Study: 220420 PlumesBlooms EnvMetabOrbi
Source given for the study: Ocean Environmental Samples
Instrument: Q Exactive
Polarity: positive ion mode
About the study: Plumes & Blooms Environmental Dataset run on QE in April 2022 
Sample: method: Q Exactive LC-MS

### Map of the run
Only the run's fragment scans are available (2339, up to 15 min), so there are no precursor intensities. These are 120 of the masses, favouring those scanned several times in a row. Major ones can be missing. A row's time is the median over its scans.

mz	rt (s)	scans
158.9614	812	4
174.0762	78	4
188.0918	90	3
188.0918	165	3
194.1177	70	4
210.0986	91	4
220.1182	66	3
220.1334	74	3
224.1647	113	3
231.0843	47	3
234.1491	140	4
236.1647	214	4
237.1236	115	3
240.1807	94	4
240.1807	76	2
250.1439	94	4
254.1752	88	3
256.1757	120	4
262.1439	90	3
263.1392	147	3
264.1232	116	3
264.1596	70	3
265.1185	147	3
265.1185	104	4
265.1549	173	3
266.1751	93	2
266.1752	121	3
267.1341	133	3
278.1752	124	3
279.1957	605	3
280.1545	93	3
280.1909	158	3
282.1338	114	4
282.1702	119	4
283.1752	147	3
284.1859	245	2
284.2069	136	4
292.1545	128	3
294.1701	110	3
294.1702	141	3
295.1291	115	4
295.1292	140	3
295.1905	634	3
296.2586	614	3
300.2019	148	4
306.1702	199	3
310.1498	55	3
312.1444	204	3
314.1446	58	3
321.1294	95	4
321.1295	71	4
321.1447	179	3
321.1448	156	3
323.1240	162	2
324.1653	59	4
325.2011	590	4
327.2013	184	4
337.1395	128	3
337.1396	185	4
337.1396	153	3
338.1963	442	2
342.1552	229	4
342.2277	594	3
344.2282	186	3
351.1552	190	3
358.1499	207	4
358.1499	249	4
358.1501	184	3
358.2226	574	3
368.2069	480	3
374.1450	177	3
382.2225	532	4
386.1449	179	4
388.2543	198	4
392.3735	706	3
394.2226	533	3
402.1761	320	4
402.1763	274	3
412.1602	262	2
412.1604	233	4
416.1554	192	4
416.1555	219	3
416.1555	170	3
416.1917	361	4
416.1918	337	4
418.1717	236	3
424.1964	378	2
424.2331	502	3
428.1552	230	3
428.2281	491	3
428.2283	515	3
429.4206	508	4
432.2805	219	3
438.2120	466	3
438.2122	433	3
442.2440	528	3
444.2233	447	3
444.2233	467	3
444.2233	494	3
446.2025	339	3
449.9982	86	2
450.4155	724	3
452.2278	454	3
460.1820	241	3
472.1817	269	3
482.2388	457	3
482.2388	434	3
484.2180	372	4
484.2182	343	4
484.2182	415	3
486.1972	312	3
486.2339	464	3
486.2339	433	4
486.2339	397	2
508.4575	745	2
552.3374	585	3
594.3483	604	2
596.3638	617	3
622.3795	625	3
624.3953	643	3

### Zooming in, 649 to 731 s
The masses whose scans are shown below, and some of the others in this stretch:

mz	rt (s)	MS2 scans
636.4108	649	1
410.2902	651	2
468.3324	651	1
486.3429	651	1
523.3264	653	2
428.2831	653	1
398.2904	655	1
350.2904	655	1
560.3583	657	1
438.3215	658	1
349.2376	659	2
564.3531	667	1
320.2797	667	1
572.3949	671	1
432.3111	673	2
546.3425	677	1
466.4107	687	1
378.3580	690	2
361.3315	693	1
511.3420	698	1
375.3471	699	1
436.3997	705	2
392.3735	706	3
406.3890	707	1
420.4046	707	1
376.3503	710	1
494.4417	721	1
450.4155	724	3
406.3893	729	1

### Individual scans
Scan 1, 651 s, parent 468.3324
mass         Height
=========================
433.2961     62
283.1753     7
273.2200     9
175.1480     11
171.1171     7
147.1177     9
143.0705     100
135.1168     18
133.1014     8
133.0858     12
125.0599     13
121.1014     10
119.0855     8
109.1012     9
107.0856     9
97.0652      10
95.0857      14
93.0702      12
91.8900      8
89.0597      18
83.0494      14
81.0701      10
Likely formula C26H42O6 ([M+NH4]+, ion C26H46NO6+).
Peak assignments:
- 433.2961: C26H41O5+ (H2O + NH3 lost)
- 175.1480: C13H19+
- 171.1171: C13H15+
- 147.1177: C11H15+
- 143.0705: C7H11O3+
- 135.1168: C10H15+
- 133.1014: C10H13+
- 125.0599: C7H9O2+
- 121.1014: C9H13+
- 119.0855: C9H11+
- 109.1012: C8H13+
- 107.0856: C8H11+
- 97.0652: C6H9O+
- 95.0857: C7H11+
- 93.0702: C7H9+
- 83.0494: C5H7O+
- 81.0701: C6H9+

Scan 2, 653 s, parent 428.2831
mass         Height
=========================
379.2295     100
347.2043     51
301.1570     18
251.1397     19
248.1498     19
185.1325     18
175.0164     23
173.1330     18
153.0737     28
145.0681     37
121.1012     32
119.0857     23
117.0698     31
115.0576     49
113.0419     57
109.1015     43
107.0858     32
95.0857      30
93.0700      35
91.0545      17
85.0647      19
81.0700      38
Tentative composition C23H42NO4S+.
Peak assignments:
- 379.2295: C22H35O3S+
- 347.2043: C21H31O2S+
- 185.1325: C14H17+
- 173.1330: C13H17+
- 153.0737: C9H13S+
- 145.0681: C7H13OS+
- 121.1012: C9H13+
- 119.0857: C9H11+
- 117.0698: C9H9+
- 115.0576: C6H11S+
- 113.0419: C6H9S+
- 109.1015: C8H13+
- 107.0858: C8H11+
- 95.0857: C7H11+
- 93.0700: C7H9+
- 91.0545: C7H7+
- 85.0647: C5H9O+
- 81.0700: C6H9+

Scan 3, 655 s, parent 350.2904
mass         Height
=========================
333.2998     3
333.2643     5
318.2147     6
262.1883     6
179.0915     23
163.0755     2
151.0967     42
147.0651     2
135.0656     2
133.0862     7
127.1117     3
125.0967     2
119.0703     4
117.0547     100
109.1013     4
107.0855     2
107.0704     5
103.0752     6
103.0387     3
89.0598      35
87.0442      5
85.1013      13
Likely formula C18H36O5 ([M+NH4]+, ion C18H40NO5+). Class: Carboxylic acids and derivatives.
Candidates for C18H36O5 [M+NH4]+, with the chance of each:
- 8% CCCCCCCCCCCOCCOCCOCC(=O)OC (in silico)
- 4% CCCCCCCCCCCOCCOCCOCCOC=O (in silico)
- 88% something else
Peak assignments:
- 333.2643: C18H37O5+ (NH3 lost)
- 179.0915: C7H15O5+
- 151.0967: C6H15O4+
- 117.0547: C5H9O3+
- 107.0704: C4H11O3+
- 103.0752: C5H11O2+
- 87.0442: C4H7O2+
- 85.1013: C6H13+

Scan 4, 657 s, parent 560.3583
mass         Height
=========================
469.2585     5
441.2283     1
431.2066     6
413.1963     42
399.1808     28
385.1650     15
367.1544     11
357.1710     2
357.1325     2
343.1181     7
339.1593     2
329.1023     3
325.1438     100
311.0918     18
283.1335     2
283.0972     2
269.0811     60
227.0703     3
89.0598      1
Likely formula C32H46O7 ([M+NH4]+, ion C32H50NO7+). Much of the strong signal is not assigned to this ion.

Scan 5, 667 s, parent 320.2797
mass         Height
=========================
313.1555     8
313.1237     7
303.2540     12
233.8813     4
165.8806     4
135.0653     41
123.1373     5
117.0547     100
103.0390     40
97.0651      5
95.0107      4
Likely formula C17H34O4 ([M+NH4]+, ion C17H38NO4+).
Candidates for C17H34O4 [M+NH4]+, with the chance of each:
- 42% methyl 2-(2-dodecoxyethoxy)acetate, CCCCCCCCCCCCOCCOCC(=O)OC
- 58% something else
Peak assignments:
- 303.2540: C17H35O4+ (NH3 lost)
- 135.0653: C5H11O4+
- 117.0547: C5H9O3+
- 103.0390: C4H7O3+
- 97.0651: C6H9O+

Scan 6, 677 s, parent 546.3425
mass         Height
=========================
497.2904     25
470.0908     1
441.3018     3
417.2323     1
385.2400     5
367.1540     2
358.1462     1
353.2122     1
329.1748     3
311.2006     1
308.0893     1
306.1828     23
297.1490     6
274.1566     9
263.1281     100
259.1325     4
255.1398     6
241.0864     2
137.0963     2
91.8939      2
Tentative composition C31H48NO7+. This ion alone may not settle the call.
Peak assignments:
- 497.2904: C30H41O6+
- 306.1828: C18H26O4+•
- 297.1490: C19H21O3+
- 263.1281: C15H19O4+
- 259.1325: C16H19O3+

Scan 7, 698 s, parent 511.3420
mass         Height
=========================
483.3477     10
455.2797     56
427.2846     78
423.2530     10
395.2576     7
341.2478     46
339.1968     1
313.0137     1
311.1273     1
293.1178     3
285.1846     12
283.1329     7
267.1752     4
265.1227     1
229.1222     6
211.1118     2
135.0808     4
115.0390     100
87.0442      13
Composition C32H47O5+; not identified further.
Peak assignments:
- 483.3477: C31H47O4+ (CO lost)
- 455.2797: C28H39O5+ (C4H8 lost)
- 427.2846: C27H39O4+ (C5H8O lost)
- 423.2530: C27H35O4+ (C5H12O lost)
- 395.2576: C26H35O3+
- 341.2478: C23H33O2+
- 285.1846: C19H25O2+
- 283.1329: C18H19O3+
- 267.1752: C19H23O+
- 229.1222: C15H17O2+
- 115.0390: C5H7O3+
- 87.0442: C4H7O2+

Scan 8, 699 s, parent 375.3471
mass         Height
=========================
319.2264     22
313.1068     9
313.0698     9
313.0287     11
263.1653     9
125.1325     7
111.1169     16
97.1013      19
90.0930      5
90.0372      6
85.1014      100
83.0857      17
Composition C22H47O4+; not identified further.
Peak assignments:
- 125.1325: C9H17+
- 111.1169: C8H15+
- 97.1013: C7H13+
- 85.1014: C6H13+
- 83.0857: C6H11+

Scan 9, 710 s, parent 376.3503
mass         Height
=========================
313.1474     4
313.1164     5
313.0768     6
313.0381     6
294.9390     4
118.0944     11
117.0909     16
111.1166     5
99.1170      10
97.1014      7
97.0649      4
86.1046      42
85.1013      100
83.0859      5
Tentative composition C22H47O4+. The selected precursor is its M+1 isotope peak.

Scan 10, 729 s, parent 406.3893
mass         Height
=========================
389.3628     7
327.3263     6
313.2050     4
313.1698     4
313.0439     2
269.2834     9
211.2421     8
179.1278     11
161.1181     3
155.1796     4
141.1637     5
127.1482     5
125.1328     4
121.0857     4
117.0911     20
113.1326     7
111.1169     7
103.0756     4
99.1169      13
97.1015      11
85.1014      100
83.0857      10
Likely formula C23H48O4 ([M+NH4]+, ion C23H52NO4+).
Peak assignments:
- 389.3628: C23H49O4+ (NH3 lost)
- 327.3263: C21H43O2+
- 211.2421: C15H31+
- 179.1278: C8H19O4+
- 141.1637: C10H21+
- 127.1482: C9H19+
- 117.0911: C6H13O2+
- 113.1326: C8H17+
- 111.1169: C8H15+
- 103.0756: C5H11O2+
- 99.1169: C7H15+
- 97.1015: C7H13+
- 85.1014: C6H13+
- 83.0857: C6H11+

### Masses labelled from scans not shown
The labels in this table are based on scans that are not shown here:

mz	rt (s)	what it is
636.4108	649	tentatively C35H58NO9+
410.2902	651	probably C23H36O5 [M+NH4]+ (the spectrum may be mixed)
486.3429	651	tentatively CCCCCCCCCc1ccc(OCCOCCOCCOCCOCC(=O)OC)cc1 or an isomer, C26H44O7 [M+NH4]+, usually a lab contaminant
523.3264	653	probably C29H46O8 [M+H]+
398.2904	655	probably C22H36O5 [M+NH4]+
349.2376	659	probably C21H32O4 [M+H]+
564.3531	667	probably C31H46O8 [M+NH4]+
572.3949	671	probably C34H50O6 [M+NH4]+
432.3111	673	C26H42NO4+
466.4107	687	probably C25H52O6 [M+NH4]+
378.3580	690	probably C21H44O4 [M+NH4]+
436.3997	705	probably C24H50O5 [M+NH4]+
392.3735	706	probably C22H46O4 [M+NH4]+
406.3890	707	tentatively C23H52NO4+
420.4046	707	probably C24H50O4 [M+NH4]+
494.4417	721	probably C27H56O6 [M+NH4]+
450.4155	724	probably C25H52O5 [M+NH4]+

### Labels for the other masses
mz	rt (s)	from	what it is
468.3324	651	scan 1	probably C26H42O6 [M+NH4]+
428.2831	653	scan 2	tentatively C23H42NO4S+
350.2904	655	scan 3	probably C18H36O5 [M+NH4]+
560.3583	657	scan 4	probably C32H46O7 [M+NH4]+ (the spectrum may be mixed)
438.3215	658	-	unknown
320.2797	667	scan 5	probably C17H34O4 [M+NH4]+
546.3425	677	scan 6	tentatively C31H48NO7+
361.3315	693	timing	probably [M+H]+ of the molecule that gives 378.3580 (C21H44O4)
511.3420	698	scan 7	C32H47O5+
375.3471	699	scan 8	C22H47O4+
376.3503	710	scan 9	perhaps an isotope peak of C22H47O4+
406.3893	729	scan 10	probably C23H48O4 [M+NH4]+

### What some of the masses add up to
- At 690 s, 2 masses probably come from one molecule, C21H44O4: 378.3580 [M+NH4]+ and 361.3315 [M+H]+.